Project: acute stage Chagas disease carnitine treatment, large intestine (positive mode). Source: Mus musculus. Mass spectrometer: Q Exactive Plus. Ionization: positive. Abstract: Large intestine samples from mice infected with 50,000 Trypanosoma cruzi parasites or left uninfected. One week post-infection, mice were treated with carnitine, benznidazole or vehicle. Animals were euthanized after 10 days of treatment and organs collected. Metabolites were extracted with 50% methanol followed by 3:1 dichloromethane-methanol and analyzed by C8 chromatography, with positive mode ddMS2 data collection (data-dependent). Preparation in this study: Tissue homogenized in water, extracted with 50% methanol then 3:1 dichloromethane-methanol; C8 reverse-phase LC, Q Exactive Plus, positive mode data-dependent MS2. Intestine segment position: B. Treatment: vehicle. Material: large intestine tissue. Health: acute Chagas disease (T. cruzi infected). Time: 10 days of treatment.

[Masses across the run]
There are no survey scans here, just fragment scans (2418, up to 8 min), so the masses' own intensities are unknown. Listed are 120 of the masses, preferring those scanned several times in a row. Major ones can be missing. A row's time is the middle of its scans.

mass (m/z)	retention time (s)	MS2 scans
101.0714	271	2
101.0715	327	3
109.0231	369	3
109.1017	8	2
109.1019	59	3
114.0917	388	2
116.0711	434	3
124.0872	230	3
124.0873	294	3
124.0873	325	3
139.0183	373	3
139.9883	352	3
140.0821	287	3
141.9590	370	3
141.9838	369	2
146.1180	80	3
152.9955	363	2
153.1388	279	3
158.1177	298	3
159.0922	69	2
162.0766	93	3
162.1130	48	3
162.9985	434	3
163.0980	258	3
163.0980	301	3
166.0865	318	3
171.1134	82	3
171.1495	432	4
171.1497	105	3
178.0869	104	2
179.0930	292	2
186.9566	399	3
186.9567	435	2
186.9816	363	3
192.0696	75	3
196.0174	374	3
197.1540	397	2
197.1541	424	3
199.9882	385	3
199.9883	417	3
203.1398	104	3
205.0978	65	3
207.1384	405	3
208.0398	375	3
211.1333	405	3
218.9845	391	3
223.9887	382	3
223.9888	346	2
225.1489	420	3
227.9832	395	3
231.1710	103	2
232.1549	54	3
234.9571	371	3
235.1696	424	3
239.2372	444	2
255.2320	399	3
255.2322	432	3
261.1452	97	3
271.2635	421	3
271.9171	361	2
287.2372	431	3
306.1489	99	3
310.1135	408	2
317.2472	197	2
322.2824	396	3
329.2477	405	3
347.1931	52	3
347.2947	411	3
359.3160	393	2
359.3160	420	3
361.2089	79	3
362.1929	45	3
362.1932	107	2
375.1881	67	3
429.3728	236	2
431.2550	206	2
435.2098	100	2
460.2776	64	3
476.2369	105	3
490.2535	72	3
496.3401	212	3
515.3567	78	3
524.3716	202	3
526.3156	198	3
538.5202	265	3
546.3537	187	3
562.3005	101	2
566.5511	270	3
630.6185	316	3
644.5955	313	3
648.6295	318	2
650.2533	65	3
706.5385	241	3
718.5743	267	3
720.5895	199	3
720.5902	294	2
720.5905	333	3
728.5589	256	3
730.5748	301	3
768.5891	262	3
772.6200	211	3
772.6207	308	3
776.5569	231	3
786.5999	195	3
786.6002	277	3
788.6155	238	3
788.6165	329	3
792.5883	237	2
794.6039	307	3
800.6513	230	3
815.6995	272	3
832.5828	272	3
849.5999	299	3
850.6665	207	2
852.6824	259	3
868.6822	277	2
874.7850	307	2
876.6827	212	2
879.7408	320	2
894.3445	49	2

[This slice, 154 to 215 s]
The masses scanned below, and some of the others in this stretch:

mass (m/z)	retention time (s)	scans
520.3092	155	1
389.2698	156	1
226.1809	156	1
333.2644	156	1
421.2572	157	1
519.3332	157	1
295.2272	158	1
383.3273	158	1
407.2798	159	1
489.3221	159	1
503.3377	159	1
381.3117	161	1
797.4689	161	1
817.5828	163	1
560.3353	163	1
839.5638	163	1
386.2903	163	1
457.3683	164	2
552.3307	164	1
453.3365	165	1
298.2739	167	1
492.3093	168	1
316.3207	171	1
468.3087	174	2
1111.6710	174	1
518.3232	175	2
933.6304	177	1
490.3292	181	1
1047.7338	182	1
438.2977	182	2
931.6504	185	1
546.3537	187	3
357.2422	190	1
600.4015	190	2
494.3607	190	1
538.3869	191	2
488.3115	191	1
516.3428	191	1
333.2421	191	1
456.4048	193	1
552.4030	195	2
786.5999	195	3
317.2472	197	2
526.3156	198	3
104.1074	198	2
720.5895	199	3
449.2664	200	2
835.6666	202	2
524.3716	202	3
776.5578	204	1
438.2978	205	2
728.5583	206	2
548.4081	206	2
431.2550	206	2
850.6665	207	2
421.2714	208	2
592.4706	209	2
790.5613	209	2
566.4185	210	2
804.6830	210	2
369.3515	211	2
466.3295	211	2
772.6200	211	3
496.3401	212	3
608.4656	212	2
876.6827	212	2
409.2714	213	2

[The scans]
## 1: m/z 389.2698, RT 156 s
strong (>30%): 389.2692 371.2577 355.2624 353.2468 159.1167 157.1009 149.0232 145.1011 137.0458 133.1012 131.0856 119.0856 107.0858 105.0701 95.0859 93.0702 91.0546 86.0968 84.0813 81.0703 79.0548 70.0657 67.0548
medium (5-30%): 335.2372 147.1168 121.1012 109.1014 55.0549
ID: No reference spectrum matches. Formula: undetermined. Low-mass fragments fit 159.1167 C12H15+, 157.1009 C12H13+, 147.1168 C11H15+, 145.1011 C11H13+, 133.1012 C10H13+, 131.0856 C10H11+, 121.1012 C9H13+, 119.0856 C9H11+, 109.1014 C8H13+, 107.0858 C8H11+, 105.0701 C8H9+, 95.0859 C7H11+, 93.0702 C7H9+, 91.0546 C7H7+, 86.0968 C5H12N+, 84.0813 C5H10N+, 81.0703 C6H9+, 79.0548 C6H7+, 70.0657 C4H8N+, 67.0548 C5H7+, 55.0549 C4H7+. Commonly read as 91.0546 (benzyl or tropylium), 86.0968 (leucine or isoleucine immonium), 84.0813 (lysine or pipecolate immonium), though other structures fit.

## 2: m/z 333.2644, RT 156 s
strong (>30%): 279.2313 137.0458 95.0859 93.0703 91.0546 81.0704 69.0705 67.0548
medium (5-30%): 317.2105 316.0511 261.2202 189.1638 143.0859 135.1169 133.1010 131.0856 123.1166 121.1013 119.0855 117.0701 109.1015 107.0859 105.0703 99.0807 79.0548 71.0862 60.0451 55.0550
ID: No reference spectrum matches. Formula: undetermined. Low-mass fragments fit 133.1010 C10H13+, 131.0856 C10H11+, 123.1166 C9H15+, 121.1013 C9H13+, 119.0855 C9H11+, 117.0701 C9H9+, 109.1015 C8H13+, 107.0859 C8H11+, 105.0703 C8H9+, 99.0807 C6H11O+, 95.0859 C7H11+, 93.0703 C7H9+, 91.0546 C7H7+, 81.0704 C6H9+, 79.0548 C6H7+, 71.0862 C5H11+, 69.0705 C5H9+, 67.0548 C5H7+, 60.0451 C2H6NO+, 55.0550 C4H7+. Commonly read as 91.0546 (benzyl or tropylium), though other structures fit.

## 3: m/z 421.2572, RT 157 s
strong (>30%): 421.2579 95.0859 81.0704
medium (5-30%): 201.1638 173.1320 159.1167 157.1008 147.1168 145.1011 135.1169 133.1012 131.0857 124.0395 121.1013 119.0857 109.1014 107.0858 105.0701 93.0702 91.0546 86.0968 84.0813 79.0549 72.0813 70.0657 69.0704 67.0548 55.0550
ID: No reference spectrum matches. Formula: undetermined. Low-mass fragments fit 159.1167 C12H15+, 147.1168 C11H15+, 145.1011 C11H13+, 135.1169 C10H15+, 133.1012 C10H13+, 131.0857 C10H11+, 121.1013 C9H13+, 119.0857 C9H11+, 109.1014 C8H13+, 107.0858 C8H11+, 105.0701 C8H9+, 95.0859 C7H11+, 93.0702 C7H9+, 91.0546 C7H7+, 86.0968 C5H12N+, 84.0813 C5H10N+, 81.0704 C6H9+, 79.0549 C6H7+, 72.0813 C4H10N+, 70.0657 C4H8N+, 69.0704 C5H9+, 67.0548 C5H7+, 55.0550 C4H7+. Commonly read as 91.0546 (benzyl or tropylium), 86.0968 (leucine or isoleucine immonium), 84.0813 (lysine or pipecolate immonium), though other structures fit.

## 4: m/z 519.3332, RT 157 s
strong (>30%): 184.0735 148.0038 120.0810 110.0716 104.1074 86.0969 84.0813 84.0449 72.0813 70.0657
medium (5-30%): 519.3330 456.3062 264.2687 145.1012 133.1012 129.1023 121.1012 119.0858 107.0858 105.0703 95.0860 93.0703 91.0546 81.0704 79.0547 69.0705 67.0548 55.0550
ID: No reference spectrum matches. Candidate ion formulas, none certain: C31H43N4O3+, score 0.33. Low-mass fragments fit 145.1012 C11H13+, 133.1012 C10H13+, 121.1012 C9H13+, 120.0810 C8H10N+, 119.0858 C9H11+, 110.0716 C5H8N3+, 107.0858 C8H11+, 105.0703 C8H9+, 104.1074 C5H14NO+, 95.0860 C7H11+, 93.0703 C7H9+, 91.0546 C7H7+, 86.0969 C5H12N+, 84.0813 C5H10N+, 84.0449 C4H6NO+, 81.0704 C6H9+, 79.0547 C6H7+, 72.0813 C4H10N+, 70.0657 C4H8N+, 69.0705 C5H9+, 67.0548 C5H7+, 55.0550 C4H7+. Commonly read as 120.0810 (phenylalanine immonium), 110.0716 (histidine immonium), 104.1074 (choline), though other structures fit.

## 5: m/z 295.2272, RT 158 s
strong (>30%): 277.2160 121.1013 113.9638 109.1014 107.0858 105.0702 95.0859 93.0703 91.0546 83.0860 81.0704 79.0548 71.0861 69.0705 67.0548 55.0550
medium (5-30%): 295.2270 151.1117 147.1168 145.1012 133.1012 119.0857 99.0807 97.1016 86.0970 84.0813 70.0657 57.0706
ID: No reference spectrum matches. Formula: undetermined. Low-mass fragments fit 147.1168 C11H15+, 133.1012 C10H13+, 121.1013 C9H13+, 119.0857 C9H11+, 109.1014 C8H13+, 107.0858 C8H11+, 105.0702 C8H9+, 99.0807 C6H11O+, 97.1016 C7H13+, 95.0859 C7H11+, 93.0703 C7H9+, 91.0546 C7H7+, 86.0970 C5H12N+, 84.0813 C5H10N+, 83.0860 C6H11+, 81.0704 C6H9+, 79.0548 C6H7+, 71.0861 C5H11+, 70.0657 C4H8N+, 69.0705 C5H9+, 67.0548 C5H7+, 57.0706 C4H9+, 55.0550 C4H7+. Commonly read as 91.0546 (benzyl or tropylium), 86.0970 (leucine or isoleucine immonium), 84.0813 (lysine or pipecolate immonium), though other structures fit.

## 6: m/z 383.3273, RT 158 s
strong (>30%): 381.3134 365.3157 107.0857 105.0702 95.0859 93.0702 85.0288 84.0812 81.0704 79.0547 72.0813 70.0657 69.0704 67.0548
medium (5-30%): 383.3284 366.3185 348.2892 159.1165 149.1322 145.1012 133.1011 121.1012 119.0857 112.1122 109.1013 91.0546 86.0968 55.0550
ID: C22H43N2O3+; most likely C22H42N2O3 as [M+H]+. No structure assigned. A better scan would help confirm this. Confidence 0.92.
Fragment ions: 55.0550 C4H7+; 67.0548 C5H7+; 69.0704 C5H9+; 70.0657 C4H8N+; 72.0813 C4H10N+; 79.0547 C6H7+; 81.0704 C6H9+; 84.0812 C5H10N+; 85.0288 C4H5O2+; 86.0968 C5H12N+; 91.0546 C7H7+; 93.0702 C7H9+; 95.0859 C7H11+; 105.0702 C8H9+; 107.0857 C8H11+; 109.1013 C8H13+; 112.1122 C7H14N+; 119.0857 C9H11+; 121.1012 C9H13+; 133.1011 C10H13+; 145.1012 C11H13+; 149.1322 C11H17+; 159.1165 C12H15+; 348.2892 C22H38NO2+; 365.3157 C22H41N2O2+; 383.3284 C22H43N2O3+ precursor

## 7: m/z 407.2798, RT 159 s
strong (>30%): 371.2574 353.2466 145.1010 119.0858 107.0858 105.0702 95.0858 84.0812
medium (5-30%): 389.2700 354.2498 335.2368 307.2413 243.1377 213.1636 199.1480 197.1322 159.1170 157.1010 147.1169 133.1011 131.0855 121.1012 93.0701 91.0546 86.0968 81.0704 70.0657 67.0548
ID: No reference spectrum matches. Formula: undetermined. Neutral losses: H2O to 389.2700. Low-mass fragments fit 159.1170 C12H15+, 157.1010 C12H13+, 147.1169 C11H15+, 145.1010 C11H13+, 133.1011 C10H13+, 131.0855 C10H11+, 121.1012 C9H13+, 119.0858 C9H11+, 107.0858 C8H11+, 105.0702 C8H9+, 95.0858 C7H11+, 93.0701 C7H9+, 91.0546 C7H7+, 86.0968 C5H12N+, 84.0812 C5H10N+, 81.0704 C6H9+, 70.0657 C4H8N+, 67.0548 C5H7+. Commonly read as 91.0546 (benzyl or tropylium), 86.0968 (leucine or isoleucine immonium), 84.0812 (lysine or pipecolate immonium), though other structures fit.

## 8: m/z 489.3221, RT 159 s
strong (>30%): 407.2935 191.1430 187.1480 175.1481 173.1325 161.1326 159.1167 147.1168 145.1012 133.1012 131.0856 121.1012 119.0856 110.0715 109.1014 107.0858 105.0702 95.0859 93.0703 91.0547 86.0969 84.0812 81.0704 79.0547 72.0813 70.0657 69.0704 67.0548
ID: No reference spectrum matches. Candidate ion formulas, none certain: C30H41N4O2+, score 0.09. Low-mass fragments fit 173.1325 C13H17+, 161.1326 C12H17+, 159.1167 C12H15+, 147.1168 C11H15+, 145.1012 C11H13+, 133.1012 C10H13+, 131.0856 C10H11+, 121.1012 C9H13+, 119.0856 C9H11+, 110.0715 C5H8N3+, 109.1014 C8H13+, 107.0858 C8H11+, 105.0702 C8H9+, 95.0859 C7H11+, 93.0703 C7H9+, 91.0547 C7H7+, 86.0969 C5H12N+, 84.0812 C5H10N+, 81.0704 C6H9+, 79.0547 C6H7+, 72.0813 C4H10N+, 70.0657 C4H8N+, 69.0704 C5H9+, 67.0548 C5H7+. Commonly read as 110.0715 (histidine immonium), 91.0547 (benzyl or tropylium), 86.0969 (leucine or isoleucine immonium), though other structures fit.

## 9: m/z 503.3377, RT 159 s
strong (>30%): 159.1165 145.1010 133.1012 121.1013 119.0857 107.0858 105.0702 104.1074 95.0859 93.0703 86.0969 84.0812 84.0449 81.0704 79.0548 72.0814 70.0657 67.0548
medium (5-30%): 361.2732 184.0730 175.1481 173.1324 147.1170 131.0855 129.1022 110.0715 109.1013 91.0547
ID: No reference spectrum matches. Candidate ion formulas, none certain: C31H43N4O2+, score 0.23. Low-mass fragments fit 173.1324 C13H17+, 159.1165 C12H15+, 147.1170 C11H15+, 145.1010 C11H13+, 133.1012 C10H13+, 131.0855 C10H11+, 121.1013 C9H13+, 119.0857 C9H11+, 110.0715 C5H8N3+, 109.1013 C8H13+, 107.0858 C8H11+, 105.0702 C8H9+, 104.1074 C5H14NO+, 95.0859 C7H11+, 93.0703 C7H9+, 91.0547 C7H7+, 86.0969 C5H12N+, 84.0812 C5H10N+, 84.0449 C4H6NO+, 81.0704 C6H9+, 79.0548 C6H7+, 72.0814 C4H10N+, 70.0657 C4H8N+, 67.0548 C5H7+. Commonly read as 110.0715 (histidine immonium), 104.1074 (choline), 91.0547 (benzyl or tropylium), though other structures fit.

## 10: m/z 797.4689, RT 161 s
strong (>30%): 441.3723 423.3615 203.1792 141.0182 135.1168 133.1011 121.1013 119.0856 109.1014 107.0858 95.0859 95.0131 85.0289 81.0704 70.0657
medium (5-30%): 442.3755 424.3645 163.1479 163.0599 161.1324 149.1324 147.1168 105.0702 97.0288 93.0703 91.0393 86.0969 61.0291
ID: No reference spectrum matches. Formula: undetermined. Low-mass fragments fit 163.1479 C12H19+, 161.1324 C12H17+, 149.1324 C11H17+, 147.1168 C11H15+, 135.1168 C10H15+, 133.1011 C10H13+, 121.1013 C9H13+, 119.0856 C9H11+, 109.1014 C8H13+, 107.0858 C8H11+, 105.0702 C8H9+, 97.0288 C5H5O2+, 95.0859 C7H11+, 95.0131 C5H3O2+, 93.0703 C7H9+, 91.0393 C3H7O3+, 86.0969 C5H12N+, 85.0289 C4H5O2+, 81.0704 C6H9+, 70.0657 C4H8N+, 61.0291 C2H5O2+. Commonly read as 86.0969 (leucine or isoleucine immonium), 70.0657 (proline immonium), though other structures fit.

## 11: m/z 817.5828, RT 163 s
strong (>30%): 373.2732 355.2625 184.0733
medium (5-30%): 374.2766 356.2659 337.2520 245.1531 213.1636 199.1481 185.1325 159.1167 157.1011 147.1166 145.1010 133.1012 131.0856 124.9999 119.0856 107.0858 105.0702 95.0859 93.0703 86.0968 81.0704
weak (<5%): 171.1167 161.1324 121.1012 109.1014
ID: [2M+H]+, C24H40O5, CC(CCC(=O)O)C1CCC2C3C(O)CC4CC(O)CCC4(C)C3CC(O)C12C, cholic acid [level 2] A positional isomer or stereoisomer could give the same spectrum. Compound class: Lipids and lipid-like molecules / Steroids and steroid derivatives.
Fragment ions: 81.0704 C6H9+; 93.0703 C7H9+; 95.0859 C7H11+; 105.0702 C8H9+; 107.0858 C8H11+; 109.1014 C8H13+; 119.0856 C9H11+; 121.1012 C9H13+; 131.0856 C10H11+; 133.1012 C10H13+; 145.1010 C11H13+; 147.1166 C11H15+; 157.1011 C12H13+; 159.1167 C12H15+; 161.1324 C12H17+; 171.1167 C13H15+; 185.1325 C14H17+; 199.1481 C15H19+; 213.1636 C16H21+; 245.1531 C16H21O2+; 337.2520 C24H33O+; 355.2625 C24H35O2+; 373.2732 C24H37O3+

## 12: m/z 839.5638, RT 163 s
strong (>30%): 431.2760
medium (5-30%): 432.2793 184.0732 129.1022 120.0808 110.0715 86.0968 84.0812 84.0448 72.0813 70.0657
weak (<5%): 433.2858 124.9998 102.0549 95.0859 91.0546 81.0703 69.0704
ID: Appears at about the same time as scan 11, and the two masses fit one molecule, C24H40O5, as [2M+H]+ there and [2M+Na]+ here. From this scan alone: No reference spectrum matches. Formula: undetermined. Low-mass fragments fit 120.0808 C8H10N+, 110.0715 C5H8N3+, 86.0968 C5H12N+, 84.0812 C5H10N+, 84.0448 C4H6NO+, 72.0813 C4H10N+, 70.0657 C4H8N+. Commonly read as 70.0657 (proline immonium), though other structures fit.

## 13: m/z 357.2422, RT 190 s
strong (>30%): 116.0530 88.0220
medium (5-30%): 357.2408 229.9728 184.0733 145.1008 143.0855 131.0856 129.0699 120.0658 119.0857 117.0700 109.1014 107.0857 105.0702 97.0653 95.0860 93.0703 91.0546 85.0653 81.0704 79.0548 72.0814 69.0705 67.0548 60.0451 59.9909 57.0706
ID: Best ion formula, uncertain: C21H34NaO3+. This ion alone may not settle the call. Some main peaks are unassigned, so the spectrum may be mixed.

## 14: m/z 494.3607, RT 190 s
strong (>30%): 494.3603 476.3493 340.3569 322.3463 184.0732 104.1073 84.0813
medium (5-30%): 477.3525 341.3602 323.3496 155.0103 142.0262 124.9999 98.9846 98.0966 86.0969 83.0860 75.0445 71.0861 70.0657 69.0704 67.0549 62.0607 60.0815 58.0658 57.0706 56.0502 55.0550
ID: Likely the lipid LPE O-20:1 (C25H52NO6P, [M+H]+). Confidence 0.84.
Fragment ions: 55.0550 C4H7+; 56.0502 C3H6N+; 57.0706 C4H9+; 58.0658 C3H8N+; 60.0815 C3H10N+; 62.0607 C2H8NO+; 67.0549 C5H7+; 69.0704 C5H9+; 70.0657 C4H8N+; 71.0861 C5H11+; 75.0445 C3H7O2+; 83.0860 C6H11+; 84.0813 C5H10N+; 86.0969 C5H12N+; 98.0966 C6H12N+; 98.9846 H4O4P+; 104.1073 C5H14NO+; 124.9999 C2H6O4P+; 142.0262 C2H9NO4P+; 155.0103 C3H8O5P+; 184.0732 C5H15NO4P+; 322.3463 C22H44N+; 340.3569 C22H46NO+; 476.3493 C25H51NO5P+; 494.3603 C25H53NO6P+ precursor

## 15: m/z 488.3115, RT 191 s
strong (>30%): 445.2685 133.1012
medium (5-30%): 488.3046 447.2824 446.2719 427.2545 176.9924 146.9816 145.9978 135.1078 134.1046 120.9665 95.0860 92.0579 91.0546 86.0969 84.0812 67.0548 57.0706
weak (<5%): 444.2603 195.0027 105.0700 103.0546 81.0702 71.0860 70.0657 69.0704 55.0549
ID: Tentatively the lipid LPE O-18:1 (C23H48NO6P, [M+Na]+). Confidence 0.64.
Fragment ions: 57.0706 C4H9+; 67.0548 C5H7+; 70.0657 C4H8N+; 81.0702 C6H9+; 84.0812 C5H10N+; 86.0969 C5H12N+; 91.0546 C7H7+; 95.0860 C7H11+; 133.1012 C10H13+; 145.9978 C2H6NNaO3P+; 146.9816 C2H5NaO4P+; 176.9924 C3H7NaO5P+; 195.0027 C3H9NaO6P+; 445.2685 C21H43NaO6P+

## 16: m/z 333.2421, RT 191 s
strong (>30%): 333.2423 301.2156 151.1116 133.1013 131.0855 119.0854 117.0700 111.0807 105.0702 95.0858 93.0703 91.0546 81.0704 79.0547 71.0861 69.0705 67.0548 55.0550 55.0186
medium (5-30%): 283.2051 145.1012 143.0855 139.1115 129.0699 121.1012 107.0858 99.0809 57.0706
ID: Tentatively the lipid FA 20:5;O methyl ester (C21H32O3, [M+H]+). Confidence 0.55.
Fragment ions: 55.0186 C3H3O+; 55.0550 C4H7+; 57.0706 C4H9+; 67.0548 C5H7+; 69.0705 C5H9+; 71.0861 C5H11+; 79.0547 C6H7+; 81.0704 C6H9+; 91.0546 C7H7+; 93.0703 C7H9+; 95.0858 C7H11+; 99.0809 C6H11O+; 105.0702 C8H9+; 107.0858 C8H11+; 111.0807 C7H11O+; 117.0700 C9H9+; 119.0854 C9H11+; 121.1012 C9H13+; 129.0699 C10H9+; 131.0855 C10H11+; 133.1013 C10H13+; 139.1115 C9H15O+; 143.0855 C11H11+; 145.1012 C11H13+; 151.1116 C10H15O+; 283.2051 C20H27O+; 301.2156 C20H29O2+; 333.2423 C21H33O3+ precursor

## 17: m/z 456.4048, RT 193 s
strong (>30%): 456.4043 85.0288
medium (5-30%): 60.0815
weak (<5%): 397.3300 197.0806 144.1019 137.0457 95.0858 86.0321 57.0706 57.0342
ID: Level 3: CAR 20:0 | C27H53NO4 | [M+H]+.
Fragment ions: 60.0815 C3H10N+; 85.0288 C4H5O2+; 456.4043 C27H54NO4+ precursor

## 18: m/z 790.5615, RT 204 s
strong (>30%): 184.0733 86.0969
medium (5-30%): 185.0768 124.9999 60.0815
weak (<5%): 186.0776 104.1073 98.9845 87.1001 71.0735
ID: Tentatively the lipid PC 34:2;O2 (C42H80NO10P, [M+H]+). Confidence 0.64.
Fragment ions: 60.0815 C3H10N+; 86.0969 C5H12N+; 124.9999 C2H6O4P+; 184.0733 C5H15NO4P+

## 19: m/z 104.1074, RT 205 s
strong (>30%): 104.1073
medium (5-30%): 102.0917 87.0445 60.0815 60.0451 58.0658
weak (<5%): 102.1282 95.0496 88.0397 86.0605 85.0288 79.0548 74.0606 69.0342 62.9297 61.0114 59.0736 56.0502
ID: Best ion formula, uncertain: C5H14NO+. May be an in-source fragment. Confidence 0.83.
Fragment ions: 56.0502 C3H6N+; 58.0658 C3H8N+; 60.0451 C2H6NO+; 60.0815 C3H10N+; 74.0606 C3H8NO+; 104.1073 C5H14NO+ precursor

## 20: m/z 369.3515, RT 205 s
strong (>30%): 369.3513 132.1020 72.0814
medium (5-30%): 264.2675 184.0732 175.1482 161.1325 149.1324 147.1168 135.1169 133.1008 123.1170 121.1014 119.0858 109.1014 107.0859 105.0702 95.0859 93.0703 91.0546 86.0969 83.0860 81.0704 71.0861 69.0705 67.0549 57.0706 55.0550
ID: C27H45+; most likely C27H48O2 as [M+H-2H2O]+. No structure assigned. Confidence 0.81. Likely class: Steroids and steroid derivatives.
Chance of each structure: 5% 5-beta-cholestan-3-beta,6-beta-diol, CC(C)CCCC(C)C1CCC2C3CC(O)C4CC(O)CCC4(C)C3CCC12C as [M+H-2H2O]+; 4% Cholestan-3-One, CC(C)CCCC(C)C1CCC2C3CCC4CC(=O)CCC4(C)C3CCC12C as [M+H-H2O]+; 4% CC(C)CCCC(C)C1CCC2C3CCC4CC(O)CC(O)C4(C)C3CCC12C as [M+H-2H2O]+; 87% not listed
Fragment ions: 55.0550 C4H7+; 57.0706 C4H9+; 67.0549 C5H7+; 69.0705 C5H9+; 71.0861 C5H11+; 81.0704 C6H9+; 83.0860 C6H11+; 91.0546 C7H7+; 93.0703 C7H9+; 95.0859 C7H11+; 105.0702 C8H9+; 107.0859 C8H11+; 109.1014 C8H13+; 119.0858 C9H11+; 121.1014 C9H13+; 123.1170 C9H15+; 133.1008 C10H13+; 135.1169 C10H15+; 147.1168 C11H15+; 149.1324 C11H17+; 161.1325 C12H17+; 175.1482 C13H19+; 369.3513 C27H45+ precursor

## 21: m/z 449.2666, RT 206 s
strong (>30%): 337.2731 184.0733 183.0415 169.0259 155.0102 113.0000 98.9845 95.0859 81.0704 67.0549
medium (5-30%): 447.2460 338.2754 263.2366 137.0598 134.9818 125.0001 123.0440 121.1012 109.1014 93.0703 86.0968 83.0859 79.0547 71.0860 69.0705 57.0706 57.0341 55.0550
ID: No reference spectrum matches. Formula: undetermined. Low-mass fragments fit 121.1012 C9H13+, 109.1014 C8H13+, 95.0859 C7H11+, 93.0703 C7H9+, 86.0968 C5H12N+, 83.0859 C6H11+, 81.0704 C6H9+, 79.0547 C6H7+, 71.0860 C5H11+, 69.0705 C5H9+, 67.0549 C5H7+, 57.0706 C4H9+, 57.0341 C3H5O+, 55.0550 C4H7+.

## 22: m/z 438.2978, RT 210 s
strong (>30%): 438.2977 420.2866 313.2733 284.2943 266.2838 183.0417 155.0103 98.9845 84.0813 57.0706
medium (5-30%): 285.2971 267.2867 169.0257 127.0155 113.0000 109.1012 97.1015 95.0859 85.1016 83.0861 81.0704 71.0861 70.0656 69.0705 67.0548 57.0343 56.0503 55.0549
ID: C21H45NO6P+; most likely C21H44NO6P as [M+H]+. No structure assigned. Confidence 0.82. Likely class: Glycerophospholipids.
Fragment ions: 55.0549 C4H7+; 56.0503 C3H6N+; 57.0343 C3H5O+; 57.0706 C4H9+; 67.0548 C5H7+; 69.0705 C5H9+; 70.0656 C4H8N+; 71.0861 C5H11+; 81.0704 C6H9+; 83.0861 C6H11+; 84.0813 C5H10N+; 85.1016 C6H13+; 95.0859 C7H11+; 97.1015 C7H13+; 98.9845 H4O4P+; 109.1012 C8H13+; 113.0000 CH6O4P+; 127.0155 C2H8O4P+; 155.0103 C3H8O5P+; 169.0257 C4H10O5P+; 183.0417 C5H12O5P+; 266.2838 C18H36N+; 284.2943 C18H38NO+; 313.2733 C19H37O3+; 420.2866 C21H43NO5P+; 438.2977 C21H45NO6P+ precursor

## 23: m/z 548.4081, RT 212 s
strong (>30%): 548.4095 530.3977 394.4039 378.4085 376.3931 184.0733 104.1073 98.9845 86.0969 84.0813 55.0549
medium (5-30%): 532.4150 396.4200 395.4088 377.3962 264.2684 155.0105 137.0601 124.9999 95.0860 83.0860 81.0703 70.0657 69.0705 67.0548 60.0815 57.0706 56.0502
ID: C29H59NO6P+; most likely C29H58NO6P as [M+H]+. No structure assigned. Confidence 0.87. Likely class: Glycerophospholipids.
Fragment ions: 55.0549 C4H7+; 56.0502 C3H6N+; 57.0706 C4H9+; 60.0815 C3H10N+; 67.0548 C5H7+; 69.0705 C5H9+; 70.0657 C4H8N+; 81.0703 C6H9+; 83.0860 C6H11+; 84.0813 C5H10N+; 86.0969 C5H12N+; 95.0860 C7H11+; 98.9845 H4O4P+; 104.1073 C5H14NO+; 124.9999 C2H6O4P+; 137.0601 C8H9O2+; 155.0105 C3H8O5P+; 184.0733 C5H15NO4P+; 264.2684 C18H34N+; 376.3931 C26H50N+; 394.4039 C26H52NO+; 396.4200 C26H54NO+; 530.3977 C29H57NO5P+; 548.4095 C29H59NO6P+ precursor

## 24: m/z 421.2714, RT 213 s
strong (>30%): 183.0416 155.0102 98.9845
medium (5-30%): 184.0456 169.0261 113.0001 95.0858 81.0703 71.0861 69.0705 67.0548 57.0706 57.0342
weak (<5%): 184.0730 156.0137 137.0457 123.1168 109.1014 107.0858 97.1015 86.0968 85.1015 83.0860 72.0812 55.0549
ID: Best ion formula, uncertain: C21H42O6P+. Confidence 0.58.
Fragment ions: 57.0342 C3H5O+; 57.0706 C4H9+; 67.0548 C5H7+; 69.0705 C5H9+; 71.0861 C5H11+; 81.0703 C6H9+; 83.0860 C6H11+; 95.0858 C7H11+; 98.9845 H4O4P+; 113.0001 CH6O4P+; 155.0102 C3H8O5P+; 169.0261 C4H10O5P+; 183.0416 C5H12O5P+

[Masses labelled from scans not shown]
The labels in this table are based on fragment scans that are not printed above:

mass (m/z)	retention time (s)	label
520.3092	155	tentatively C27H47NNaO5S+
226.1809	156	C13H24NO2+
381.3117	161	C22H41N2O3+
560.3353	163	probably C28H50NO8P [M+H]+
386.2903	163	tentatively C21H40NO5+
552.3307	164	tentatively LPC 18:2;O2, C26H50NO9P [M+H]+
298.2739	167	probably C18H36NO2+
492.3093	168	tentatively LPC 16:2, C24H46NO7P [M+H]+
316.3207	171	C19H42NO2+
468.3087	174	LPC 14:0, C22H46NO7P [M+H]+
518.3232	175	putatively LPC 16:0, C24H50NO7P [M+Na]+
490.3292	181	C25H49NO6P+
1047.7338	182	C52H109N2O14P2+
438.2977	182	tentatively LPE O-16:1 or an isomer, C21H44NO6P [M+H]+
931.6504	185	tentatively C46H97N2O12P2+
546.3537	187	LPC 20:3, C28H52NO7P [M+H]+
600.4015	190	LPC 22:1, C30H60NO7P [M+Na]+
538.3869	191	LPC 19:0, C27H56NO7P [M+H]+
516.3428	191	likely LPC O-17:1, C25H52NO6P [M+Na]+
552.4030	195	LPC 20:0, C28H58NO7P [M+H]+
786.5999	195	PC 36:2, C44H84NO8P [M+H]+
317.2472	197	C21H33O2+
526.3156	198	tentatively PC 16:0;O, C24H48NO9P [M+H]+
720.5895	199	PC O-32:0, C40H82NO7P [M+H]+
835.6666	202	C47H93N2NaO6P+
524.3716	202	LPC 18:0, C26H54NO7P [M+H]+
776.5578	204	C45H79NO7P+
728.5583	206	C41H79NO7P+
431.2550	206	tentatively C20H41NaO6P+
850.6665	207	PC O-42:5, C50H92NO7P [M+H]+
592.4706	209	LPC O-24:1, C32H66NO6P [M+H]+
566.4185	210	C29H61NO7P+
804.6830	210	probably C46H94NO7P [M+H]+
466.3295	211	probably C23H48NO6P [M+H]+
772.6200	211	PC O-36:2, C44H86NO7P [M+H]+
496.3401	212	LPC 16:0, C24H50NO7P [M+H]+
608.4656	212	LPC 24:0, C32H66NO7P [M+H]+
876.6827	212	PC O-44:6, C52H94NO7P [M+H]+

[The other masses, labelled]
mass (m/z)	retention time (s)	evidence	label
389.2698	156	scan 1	unknown
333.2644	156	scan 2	unknown
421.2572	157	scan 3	unknown
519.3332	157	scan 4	unknown
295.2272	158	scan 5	unknown
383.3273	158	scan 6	probably C22H42N2O3 [M+H]+
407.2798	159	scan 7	unknown
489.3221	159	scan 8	unknown
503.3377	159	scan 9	unknown
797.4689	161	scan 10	unknown
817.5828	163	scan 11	putatively cholic acid, C24H40O5 [2M+H]+
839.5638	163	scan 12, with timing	probably [2M+Na]+ of the molecule that gives 817.5828 (putatively cholic acid)
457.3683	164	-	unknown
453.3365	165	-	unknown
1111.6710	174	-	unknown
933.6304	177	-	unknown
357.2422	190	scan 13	tentatively C21H34NaO3+ (the spectrum may be mixed)
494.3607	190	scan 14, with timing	likely LPE O-20:1, C25H52NO6P [M+H]+, though it may just be [M+K]+ of the molecule that gives 456.4048 (CAR 20:0)
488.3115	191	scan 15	tentatively LPE O-18:1, C23H48NO6P [M+Na]+
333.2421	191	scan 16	tentatively FA 20:5;O methyl ester, C21H32O3 [M+H]+
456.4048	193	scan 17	CAR 20:0, C27H53NO4 [M+H]+
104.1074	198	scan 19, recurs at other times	tentatively C5H14NO+ (perhaps background, or a peak's tail)
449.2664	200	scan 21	unknown
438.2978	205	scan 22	probably C21H44NO6P [M+H]+
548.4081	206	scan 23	probably C29H58NO6P [M+H]+
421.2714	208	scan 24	tentatively C21H42O6P+
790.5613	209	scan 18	tentatively PC 34:2;O2, C42H80NO10P [M+H]+
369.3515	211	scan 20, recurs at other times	probably C27H48O2 [M+H-2H2O]+ (perhaps background, or a peak's tail)
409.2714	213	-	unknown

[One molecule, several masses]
- At 163 s, 2 masses probably come from one molecule, putatively cholic acid (C24H40O5): 817.5828 [2M+H]+ and 839.5638 [2M+Na]+.